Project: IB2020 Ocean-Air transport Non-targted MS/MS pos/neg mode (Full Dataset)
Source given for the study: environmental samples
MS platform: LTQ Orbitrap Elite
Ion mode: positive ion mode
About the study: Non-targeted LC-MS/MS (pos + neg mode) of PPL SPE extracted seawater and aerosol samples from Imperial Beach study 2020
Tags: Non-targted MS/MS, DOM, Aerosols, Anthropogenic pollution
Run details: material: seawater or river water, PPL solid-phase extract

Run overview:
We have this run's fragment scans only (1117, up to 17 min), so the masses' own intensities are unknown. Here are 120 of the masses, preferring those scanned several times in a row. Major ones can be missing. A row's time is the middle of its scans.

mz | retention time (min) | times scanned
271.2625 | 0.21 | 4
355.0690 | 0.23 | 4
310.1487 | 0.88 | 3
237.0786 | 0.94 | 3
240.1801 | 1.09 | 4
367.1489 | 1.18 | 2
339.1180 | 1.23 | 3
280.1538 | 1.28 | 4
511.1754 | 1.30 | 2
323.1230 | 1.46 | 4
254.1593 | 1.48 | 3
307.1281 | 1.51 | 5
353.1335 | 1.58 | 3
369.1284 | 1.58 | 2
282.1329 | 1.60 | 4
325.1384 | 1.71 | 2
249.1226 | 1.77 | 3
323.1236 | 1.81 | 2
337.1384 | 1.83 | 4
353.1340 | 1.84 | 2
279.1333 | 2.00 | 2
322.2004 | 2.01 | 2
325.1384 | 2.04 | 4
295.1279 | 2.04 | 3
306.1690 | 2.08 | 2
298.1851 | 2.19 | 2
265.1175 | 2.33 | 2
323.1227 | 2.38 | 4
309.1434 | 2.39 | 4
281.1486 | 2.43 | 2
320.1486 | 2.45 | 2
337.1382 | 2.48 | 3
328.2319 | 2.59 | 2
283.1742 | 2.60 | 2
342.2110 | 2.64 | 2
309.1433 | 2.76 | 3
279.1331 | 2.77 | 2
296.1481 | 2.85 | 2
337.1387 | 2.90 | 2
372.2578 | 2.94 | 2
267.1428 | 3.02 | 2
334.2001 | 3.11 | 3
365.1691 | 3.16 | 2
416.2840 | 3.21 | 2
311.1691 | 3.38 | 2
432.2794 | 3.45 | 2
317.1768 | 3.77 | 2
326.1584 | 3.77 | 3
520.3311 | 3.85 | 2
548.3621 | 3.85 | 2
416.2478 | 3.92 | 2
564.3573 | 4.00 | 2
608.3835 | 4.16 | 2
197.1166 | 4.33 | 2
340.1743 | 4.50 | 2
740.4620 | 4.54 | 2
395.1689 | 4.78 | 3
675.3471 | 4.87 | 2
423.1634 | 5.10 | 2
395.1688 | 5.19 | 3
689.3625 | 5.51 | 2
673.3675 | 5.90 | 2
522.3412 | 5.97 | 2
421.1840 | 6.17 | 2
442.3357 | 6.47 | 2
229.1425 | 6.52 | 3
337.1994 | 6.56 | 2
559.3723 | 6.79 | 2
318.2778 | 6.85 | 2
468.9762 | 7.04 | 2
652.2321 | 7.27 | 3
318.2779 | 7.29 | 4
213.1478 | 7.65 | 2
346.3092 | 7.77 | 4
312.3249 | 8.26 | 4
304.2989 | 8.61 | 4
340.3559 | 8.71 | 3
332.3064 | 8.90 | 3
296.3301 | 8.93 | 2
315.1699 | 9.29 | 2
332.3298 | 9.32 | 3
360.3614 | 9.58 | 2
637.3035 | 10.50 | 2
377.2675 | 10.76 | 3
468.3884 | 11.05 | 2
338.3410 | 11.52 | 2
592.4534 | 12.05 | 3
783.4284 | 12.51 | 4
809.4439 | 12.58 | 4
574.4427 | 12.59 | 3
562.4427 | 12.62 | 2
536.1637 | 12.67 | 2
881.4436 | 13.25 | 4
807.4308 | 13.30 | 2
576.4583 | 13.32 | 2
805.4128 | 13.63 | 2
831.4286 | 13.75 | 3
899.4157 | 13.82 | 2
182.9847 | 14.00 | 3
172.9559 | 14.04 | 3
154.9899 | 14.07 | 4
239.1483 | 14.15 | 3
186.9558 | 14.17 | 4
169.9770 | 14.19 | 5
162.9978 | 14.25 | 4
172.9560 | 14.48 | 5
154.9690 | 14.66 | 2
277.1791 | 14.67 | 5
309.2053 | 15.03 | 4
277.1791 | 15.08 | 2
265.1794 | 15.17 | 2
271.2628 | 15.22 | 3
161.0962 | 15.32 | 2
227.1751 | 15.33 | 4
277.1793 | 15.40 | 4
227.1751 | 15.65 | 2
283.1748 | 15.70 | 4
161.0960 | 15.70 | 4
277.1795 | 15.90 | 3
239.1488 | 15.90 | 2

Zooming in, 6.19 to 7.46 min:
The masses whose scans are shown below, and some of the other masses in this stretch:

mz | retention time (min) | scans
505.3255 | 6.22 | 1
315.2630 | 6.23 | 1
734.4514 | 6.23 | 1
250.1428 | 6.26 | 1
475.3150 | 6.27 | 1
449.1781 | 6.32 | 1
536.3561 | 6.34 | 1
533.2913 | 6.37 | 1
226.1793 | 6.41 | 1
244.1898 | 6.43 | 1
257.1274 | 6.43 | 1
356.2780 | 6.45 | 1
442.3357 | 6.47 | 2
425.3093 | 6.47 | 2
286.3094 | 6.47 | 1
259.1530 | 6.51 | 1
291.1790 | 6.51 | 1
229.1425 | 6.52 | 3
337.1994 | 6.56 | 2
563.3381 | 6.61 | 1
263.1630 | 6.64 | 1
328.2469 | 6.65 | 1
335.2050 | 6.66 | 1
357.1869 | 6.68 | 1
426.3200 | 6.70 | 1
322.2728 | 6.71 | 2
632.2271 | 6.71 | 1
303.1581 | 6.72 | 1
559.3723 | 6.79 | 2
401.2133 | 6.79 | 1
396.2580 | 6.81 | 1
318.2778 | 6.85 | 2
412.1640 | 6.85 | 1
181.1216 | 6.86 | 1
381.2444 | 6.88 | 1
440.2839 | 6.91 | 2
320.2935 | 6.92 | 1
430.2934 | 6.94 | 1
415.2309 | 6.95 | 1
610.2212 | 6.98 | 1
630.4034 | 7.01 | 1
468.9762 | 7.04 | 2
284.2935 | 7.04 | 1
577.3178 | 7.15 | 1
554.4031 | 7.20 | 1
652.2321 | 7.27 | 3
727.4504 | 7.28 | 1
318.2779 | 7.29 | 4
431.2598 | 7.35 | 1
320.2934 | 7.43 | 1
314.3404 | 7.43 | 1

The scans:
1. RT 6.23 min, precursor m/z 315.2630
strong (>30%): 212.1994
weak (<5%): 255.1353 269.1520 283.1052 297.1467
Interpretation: [M+H]+ of C17H34N2O3, probably 2-[3-(decanoylamino)propyl-dimethylazaniumyl]acetate, CCCCCCCCCC(=O)NCCC[N+](C)(C)CC(=O)[O-].
Peak assignments: m/z 212.1994 C13H26NO+
Ranked candidates for C17H34N2O3 [M+H]+: 2-[3-(decanoylamino)propyl-dimethylazaniumyl]acetate, CCCCCCCCCC(=O)NCCC[N+](C)(C)CC(=O)[O-] 0.72; none of these 0.28

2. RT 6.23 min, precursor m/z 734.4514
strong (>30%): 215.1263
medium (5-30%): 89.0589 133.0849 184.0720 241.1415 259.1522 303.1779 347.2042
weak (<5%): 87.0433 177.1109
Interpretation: C33H68NO16+; most likely C33H64O16 as [M+NH4]+. No structure assigned.
Peak assignments: m/z 347.2042 C17H31O7+; m/z 303.1779 C15H27O6+; m/z 259.1522 C13H23O5+; m/z 241.1415 C13H21O4+; m/z 215.1263 C11H19O4+; m/z 133.0849 C6H13O3+; m/z 89.0589 C4H9O2+

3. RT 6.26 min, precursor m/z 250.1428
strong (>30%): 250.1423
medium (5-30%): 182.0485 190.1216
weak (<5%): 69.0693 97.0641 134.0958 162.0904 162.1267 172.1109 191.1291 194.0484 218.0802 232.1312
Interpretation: The ion is C14H20NO3+.

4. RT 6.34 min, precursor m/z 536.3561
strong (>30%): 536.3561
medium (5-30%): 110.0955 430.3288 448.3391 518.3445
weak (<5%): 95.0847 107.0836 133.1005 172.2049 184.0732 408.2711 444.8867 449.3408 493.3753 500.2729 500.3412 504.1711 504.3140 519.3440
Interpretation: Best ion formula, uncertain: C30H50NO7+.
Peak assignments: m/z 536.3561 C30H50NO7+ precursor; m/z 518.3445 C30H48NO6+ (H2O lost); m/z 448.3391 C27H46NO4+ (C3H4O3 lost); m/z 430.3288 C27H44NO3+; m/z 110.0955 C7H12N+

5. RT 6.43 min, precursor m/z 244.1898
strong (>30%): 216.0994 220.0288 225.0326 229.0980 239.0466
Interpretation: Best ion formula, uncertain: C13H26NO3+. A better scan would help confirm this.

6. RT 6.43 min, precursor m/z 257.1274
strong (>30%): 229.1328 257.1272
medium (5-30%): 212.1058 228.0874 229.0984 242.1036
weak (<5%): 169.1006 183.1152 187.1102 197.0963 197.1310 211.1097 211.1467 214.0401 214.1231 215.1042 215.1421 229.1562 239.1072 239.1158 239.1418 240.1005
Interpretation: The ion is C15H17N2O2+.
Peak assignments: m/z 257.1272 C15H17N2O2+ precursor; m/z 242.1036 C14H14N2O2+•; m/z 240.1005 C15H14NO2+ (NH3 lost); m/z 239.1158 C15H15N2O+ (H2O lost); m/z 229.1328 C14H17N2O+ (CO lost); m/z 228.0874 C13H12N2O2+•; m/z 212.1058 C14H14NO+ (CH3NO lost); m/z 187.1102 C13H15O+ (C2H2N2O lost); m/z 183.1152 C14H15+ (CH2N2O2 lost); m/z 169.1006 C13H13+ (C2H4N2O2 lost)

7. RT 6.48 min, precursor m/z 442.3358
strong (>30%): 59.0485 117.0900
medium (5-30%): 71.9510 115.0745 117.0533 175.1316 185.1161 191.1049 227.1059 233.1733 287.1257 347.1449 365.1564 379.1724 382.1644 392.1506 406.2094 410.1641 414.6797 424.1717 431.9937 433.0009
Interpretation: [M+NH4]+ of C21H44O8, probably PPG (7), CC(O)COC(C)COC(C)COC(C)COC(C)COC(C)COC(C)CO. Class: Organooxygen compounds.
Peak assignments: m/z 233.1733 C12H25O4+; m/z 191.1049 C12H15O2+; m/z 185.1161 C10H17O3+; m/z 175.1316 C9H19O3+; m/z 117.0900 C6H13O2+; m/z 117.0533 C5H9O3+; m/z 115.0745 C6H11O2+; m/z 59.0485 C3H7O+
Ranked candidates for C21H44O8 [M+NH4]+: PPG (7), CC(O)COC(C)COC(C)COC(C)COC(C)COC(C)COC(C)CO 0.83; none of these 0.17

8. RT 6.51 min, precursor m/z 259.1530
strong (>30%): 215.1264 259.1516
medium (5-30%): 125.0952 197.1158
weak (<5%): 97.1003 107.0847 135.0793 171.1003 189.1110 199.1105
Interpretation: Tentatively 1,4,7-trioxacyclohexadecane-8,16-dione, O=C1CCCCCCCC(=O)OCCOCCO1 or a related isomer (C13H22O5, [M+H]+).
Peak assignments: m/z 259.1516 C13H23O5+ precursor; m/z 215.1264 C11H19O4+ (C2H4O lost); m/z 197.1158 C11H17O3+ (C2H6O2 lost); m/z 125.0952 C8H13O+; m/z 97.1003 C7H13+
Ranked candidates: 1,4,7-trioxacyclohexadecane-8,16-dione, O=C1CCCCCCCC(=O)OCCOCCO1 as [M+H]+ 0.32; 9-[2-(2-hydroxyethoxy)ethoxy]-9-oxononanoic acid, O=C(O)CCCCCCCC(=O)OCCOCCO as [M+H-H2O]+ 0.05; bis(2-hydroxyethyl) nonanedioate, O=C(CCCCCCCC(=O)OCCO)OCCO as [M+H-H2O]+ 0.04; none of these 0.59

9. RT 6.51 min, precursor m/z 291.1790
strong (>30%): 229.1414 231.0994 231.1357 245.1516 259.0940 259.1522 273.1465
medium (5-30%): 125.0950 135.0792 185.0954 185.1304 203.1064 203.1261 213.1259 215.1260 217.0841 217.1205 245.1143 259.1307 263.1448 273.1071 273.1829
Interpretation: The ion is C14H27O6+. A better scan would help confirm this.

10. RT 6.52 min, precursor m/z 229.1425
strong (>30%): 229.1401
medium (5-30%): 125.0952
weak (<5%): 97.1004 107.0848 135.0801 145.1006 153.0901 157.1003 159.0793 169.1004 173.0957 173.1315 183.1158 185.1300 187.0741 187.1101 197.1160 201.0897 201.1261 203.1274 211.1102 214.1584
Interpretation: Neutral losses: CH4O to 197.1160, C5H8O4 to 97.1004. By mass alone: 153.0901 C9H13O2+, 125.0952 C8H13O+, 107.0848 C8H11+, 97.1004 C7H13+.

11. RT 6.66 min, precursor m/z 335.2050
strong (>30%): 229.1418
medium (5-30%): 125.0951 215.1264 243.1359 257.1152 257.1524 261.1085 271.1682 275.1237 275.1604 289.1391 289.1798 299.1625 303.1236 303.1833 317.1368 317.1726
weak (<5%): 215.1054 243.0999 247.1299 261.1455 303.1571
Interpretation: C16H31O7+; most likely C16H30O7 as [M+H]+. No structure assigned. A better scan would help confirm this.
Peak assignments: m/z 229.1418 C12H21O4+; m/z 215.1264 C11H19O4+; m/z 125.0951 C8H13O+
Ranked candidates for C16H30O7 [M+H]+: O=C(O)CCCCCCCCC(=O)OCCOCCOCCO 0.33; COC(=O)CCCCCCCC(=O)OCCOCCOCCO (in silico) 0.05; none of these 0.62

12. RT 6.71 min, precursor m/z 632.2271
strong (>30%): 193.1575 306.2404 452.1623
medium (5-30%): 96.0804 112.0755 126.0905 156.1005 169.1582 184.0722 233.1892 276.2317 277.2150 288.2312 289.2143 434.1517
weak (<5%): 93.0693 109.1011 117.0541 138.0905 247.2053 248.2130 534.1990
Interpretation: Neutral losses: C6H12O6 to 452.1623. By mass alone: 156.1005 C8H14NO2+, 126.0905 C7H12NO+, 112.0755 C6H10NO+, 96.0804 C6H10N+.

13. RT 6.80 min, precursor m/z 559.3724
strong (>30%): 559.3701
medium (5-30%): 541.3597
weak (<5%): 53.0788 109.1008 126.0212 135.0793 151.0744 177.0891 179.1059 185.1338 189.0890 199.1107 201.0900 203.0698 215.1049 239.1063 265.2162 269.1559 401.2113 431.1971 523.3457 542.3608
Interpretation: Best ion formula, uncertain: C32H51N2O6+.
Peak assignments: m/z 559.3701 C32H51N2O6+ precursor; m/z 541.3597 C32H49N2O5+ (H2O lost); m/z 203.0698 C12H11O3+; m/z 201.0900 C13H13O2+; m/z 199.1107 C14H15O+; m/z 189.0890 C12H13O2+; m/z 179.1059 C11H15O2+; m/z 177.0891 C11H13O2+; m/z 151.0744 C9H11O2+; m/z 135.0793 C9H11O+
Ranked candidates for C32H50N2O6 [M+H]+: COCCCOc1cc(CC(CC(N)C(O)CC(C(=O)Nc2cccc(OC)c2)C(C)C)C(C)C)ccc1OC 0.05; CC1CCC2(OC1)OC1CC3C4CCC5CC(NC(=O)CC(=O)NCCO)CCC5(C)C4CC(=O)C3(C)C1C2C 0.04; COCCCOc1cc(CC(CC(N)C(O)CC(C(=O)Nc2ccc(OC)cc2)C(C)C)C(C)C)ccc1OC 0.03; COCCCOc1cc(CC(CC(N)C(O)CC(C(=O)Nc2ccccc2OC)C(C)C)C(C)C)ccc1OC 0.03; none of these 0.85

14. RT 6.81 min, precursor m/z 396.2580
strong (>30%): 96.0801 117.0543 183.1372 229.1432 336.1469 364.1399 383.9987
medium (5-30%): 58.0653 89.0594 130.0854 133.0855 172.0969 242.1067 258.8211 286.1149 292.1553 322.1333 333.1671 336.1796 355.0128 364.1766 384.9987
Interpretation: The ion is C18H38NO8+. A better scan would help confirm this.

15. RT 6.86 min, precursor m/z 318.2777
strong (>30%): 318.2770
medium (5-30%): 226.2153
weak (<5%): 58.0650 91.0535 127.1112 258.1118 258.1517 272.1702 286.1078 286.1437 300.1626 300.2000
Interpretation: C21H36NO+; most likely C21H36NO as [M]+. No structure assigned.
Peak assignments: m/z 318.2770 C21H36NO+ precursor; m/z 226.2153 C14H28NO+ (C7H8 lost); m/z 127.1112 C8H15O+; m/z 91.0535 C7H7+; m/z 58.0650 C3H8N+
Ranked candidates for C21H36NO [M]+: CC(=O)CCCCCCCCCC[N+](C)(C)Cc1ccccc1 (in silico) 0.23; none of these 0.77

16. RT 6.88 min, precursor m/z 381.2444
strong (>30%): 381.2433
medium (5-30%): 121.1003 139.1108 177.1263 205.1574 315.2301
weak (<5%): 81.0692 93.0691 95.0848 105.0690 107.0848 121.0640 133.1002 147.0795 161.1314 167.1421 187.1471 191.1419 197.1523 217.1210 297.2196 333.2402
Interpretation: Neutral losses: CH4S to 333.2402. Ranked ion formulas (unconfirmed): C22H37O3S+ 0.75. Assuming C22H37O3S+: assigned product ions: 333.2402 C21H33O3+, 315.2301 C21H31O2+, 297.2196 C21H29O+, 217.1210 C14H17O2+, 205.1574 C14H21O+, 197.1523 C12H21O2+, 191.1419 C13H19O+, 187.1471 C14H19+, 177.1263 C12H17O+, 167.1421 C11H19O+, 161.1314 C12H17+, 147.0795 C10H11O+, 139.1108 C9H15O+, 133.1002 C10H13+, 121.1003 C9H13+, 121.0640 C8H9O+, 107.0848 C8H11+, 105.0690 C8H9+, 95.0848 C7H11+, 93.0691 C7H9+, 81.0692 C6H9+.

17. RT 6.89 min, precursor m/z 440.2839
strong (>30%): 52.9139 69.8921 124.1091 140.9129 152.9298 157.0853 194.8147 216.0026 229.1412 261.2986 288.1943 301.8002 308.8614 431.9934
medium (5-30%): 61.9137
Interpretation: The ion is C20H42NO9+. A better scan would help confirm this.

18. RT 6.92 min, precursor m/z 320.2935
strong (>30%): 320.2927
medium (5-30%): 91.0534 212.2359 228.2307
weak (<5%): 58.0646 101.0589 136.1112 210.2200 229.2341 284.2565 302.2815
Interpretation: C21H38NO+; most likely C21H38NO as [M]+. No structure assigned.
Peak assignments: m/z 320.2927 C21H38NO+ precursor; m/z 228.2307 C14H30NO+ (C7H8 lost); m/z 212.2359 C14H30N+; m/z 210.2200 C14H28N+; m/z 136.1112 C9H14N+; m/z 91.0534 C7H7+; m/z 58.0646 C3H8N+

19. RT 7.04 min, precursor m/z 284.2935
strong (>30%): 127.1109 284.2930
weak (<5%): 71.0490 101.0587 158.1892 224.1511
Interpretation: The ion is C18H38NO+.
Peak assignments: m/z 284.2930 C18H38NO+ precursor; m/z 158.1892 C10H24N+; m/z 127.1109 C8H15O+

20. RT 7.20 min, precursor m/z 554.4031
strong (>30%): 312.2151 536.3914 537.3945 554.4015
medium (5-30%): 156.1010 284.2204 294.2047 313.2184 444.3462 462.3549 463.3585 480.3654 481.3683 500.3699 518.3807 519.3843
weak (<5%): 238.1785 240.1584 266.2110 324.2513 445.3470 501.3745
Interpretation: C31H56NO7+; most likely C31H55NO7 as [M+H]+. No structure assigned.
Peak assignments: m/z 554.4015 C31H56NO7+ precursor; m/z 536.3914 C31H54NO6+ (H2O lost); m/z 518.3807 C31H52NO5+ (2 H2O lost); m/z 501.3745 C28H53O7+ (C3H3N lost); m/z 500.3699 C31H50NO4+ (3 H2O lost); m/z 480.3654 C28H50NO5+ (C3H6O2 lost); m/z 463.3585 C25H51O7+ (C6H5N lost); m/z 462.3549 C28H48NO4+ (C3H8O3 lost); m/z 324.2513 C19H34NO3+; m/z 312.2151 C17H30NO4+; m/z 294.2047 C17H28NO3+; m/z 284.2204 C16H30NO3+; m/z 240.1584 C13H22NO3+; m/z 238.1785 C14H24NO2+; m/z 156.1010 C8H14NO2+

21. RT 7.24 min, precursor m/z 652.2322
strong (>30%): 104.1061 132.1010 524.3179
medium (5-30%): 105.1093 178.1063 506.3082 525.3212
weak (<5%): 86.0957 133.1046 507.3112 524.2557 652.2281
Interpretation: By mass alone: 132.1010 C6H14NO2+, 104.1061 C5H14NO+.

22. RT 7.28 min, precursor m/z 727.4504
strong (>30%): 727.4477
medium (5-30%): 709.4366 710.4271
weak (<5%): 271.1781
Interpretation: Best ion formula, uncertain: C41H63N2O9+.
Peak assignments: m/z 727.4477 C41H63N2O9+ precursor; m/z 709.4366 C41H61N2O8+ (H2O lost); m/z 271.1781 C17H23N2O+

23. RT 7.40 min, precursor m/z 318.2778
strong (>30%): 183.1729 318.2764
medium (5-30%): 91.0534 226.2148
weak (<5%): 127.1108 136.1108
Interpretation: The ion is C21H36NO+.
Peak assignments: m/z 318.2764 C21H36NO+ precursor; m/z 226.2148 C14H28NO+ (C7H8 lost); m/z 183.1729 C12H23O+; m/z 127.1108 C8H15O+; m/z 91.0534 C7H7+

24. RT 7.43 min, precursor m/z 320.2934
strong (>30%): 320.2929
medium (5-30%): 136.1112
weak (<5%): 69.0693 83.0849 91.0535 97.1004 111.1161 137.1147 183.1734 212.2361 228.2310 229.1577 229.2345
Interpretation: The ion is C21H38NO+. Class: Benzene and substituted derivatives.
Peak assignments: m/z 320.2929 C21H38NO+ precursor; m/z 228.2310 C14H30NO+ (C7H8 lost); m/z 212.2361 C14H30N+; m/z 183.1734 C12H23O+; m/z 136.1112 C9H14N+; m/z 111.1161 C8H15+; m/z 97.1004 C7H13+; m/z 91.0535 C7H7+; m/z 83.0849 C6H11+; m/z 69.0693 C5H9+

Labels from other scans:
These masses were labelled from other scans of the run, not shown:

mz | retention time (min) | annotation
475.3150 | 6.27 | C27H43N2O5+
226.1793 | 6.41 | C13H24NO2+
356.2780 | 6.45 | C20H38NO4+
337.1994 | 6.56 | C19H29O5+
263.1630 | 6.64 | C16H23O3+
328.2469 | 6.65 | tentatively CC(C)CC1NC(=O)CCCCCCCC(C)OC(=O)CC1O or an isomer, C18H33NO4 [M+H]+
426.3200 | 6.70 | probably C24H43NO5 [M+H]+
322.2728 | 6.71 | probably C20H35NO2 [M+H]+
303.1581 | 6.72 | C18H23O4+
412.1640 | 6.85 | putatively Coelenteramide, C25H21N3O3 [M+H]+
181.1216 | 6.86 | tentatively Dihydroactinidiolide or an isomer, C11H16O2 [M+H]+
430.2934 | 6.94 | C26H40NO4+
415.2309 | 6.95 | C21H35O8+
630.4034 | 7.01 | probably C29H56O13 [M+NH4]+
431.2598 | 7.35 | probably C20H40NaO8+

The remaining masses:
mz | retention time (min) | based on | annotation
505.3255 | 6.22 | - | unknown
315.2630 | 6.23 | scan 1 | likely 2-[3-(decanoylamino)propyl-dimethylazaniumyl]acetate, C17H34N2O3 [M+H]+, usually a lab contaminant
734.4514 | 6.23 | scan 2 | probably C33H64O16 [M+NH4]+, in a PEG-type series, so probably a contaminant
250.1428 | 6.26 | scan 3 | probably C14H20NO3+
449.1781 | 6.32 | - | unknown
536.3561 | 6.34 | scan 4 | tentatively C30H50NO7+
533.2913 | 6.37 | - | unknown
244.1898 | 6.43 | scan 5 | tentatively C13H26NO3+
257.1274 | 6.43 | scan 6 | C15H17N2O2+
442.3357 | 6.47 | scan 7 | likely PPG (7), C21H44O8 [M+NH4]+, usually a lab contaminant
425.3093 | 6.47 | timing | probably [M+H]+ of the molecule that gives 442.3357 (likely PPG (7)), usually a lab contaminant
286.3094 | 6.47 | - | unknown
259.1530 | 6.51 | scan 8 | tentatively 1,4,7-trioxacyclohexadecane-8,16-dione or an isomer, C13H22O5 [M+H]+, usually a lab contaminant
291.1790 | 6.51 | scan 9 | probably C14H27O6+
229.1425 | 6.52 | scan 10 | unknown
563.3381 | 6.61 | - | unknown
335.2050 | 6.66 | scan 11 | probably C16H30O7 [M+H]+
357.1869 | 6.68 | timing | probably [M+Na]+ of the molecule that gives 335.2050 (C16H30O7)
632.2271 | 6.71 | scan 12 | unknown
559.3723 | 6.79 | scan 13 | tentatively C32H51N2O6+
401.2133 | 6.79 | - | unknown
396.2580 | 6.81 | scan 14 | probably C18H38NO8+
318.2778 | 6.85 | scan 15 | probably C21H36NO [M]+
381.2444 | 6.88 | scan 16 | unknown
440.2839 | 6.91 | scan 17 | probably C20H42NO9+
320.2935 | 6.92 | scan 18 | probably C21H38NO [M]+
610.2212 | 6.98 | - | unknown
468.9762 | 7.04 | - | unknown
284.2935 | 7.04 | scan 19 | C18H38NO+
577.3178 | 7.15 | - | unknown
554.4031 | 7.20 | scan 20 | probably C31H55NO7 [M+H]+
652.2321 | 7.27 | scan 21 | unknown
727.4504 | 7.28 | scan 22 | tentatively C41H63N2O9+
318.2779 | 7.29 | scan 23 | C21H36NO+
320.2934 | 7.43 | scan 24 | C21H38NO+
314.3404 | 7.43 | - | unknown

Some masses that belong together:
- At 6.47 min, 2 masses probably come from one molecule, likely PPG (7) (C21H44O8), usually a lab contaminant: 442.3357 [M+NH4]+ and 425.3093 [M+H]+.
- At 6.66 min, 2 masses probably come from one molecule, C16H30O7: 335.2050 [M+H]+ and 357.1869 [M+Na]+.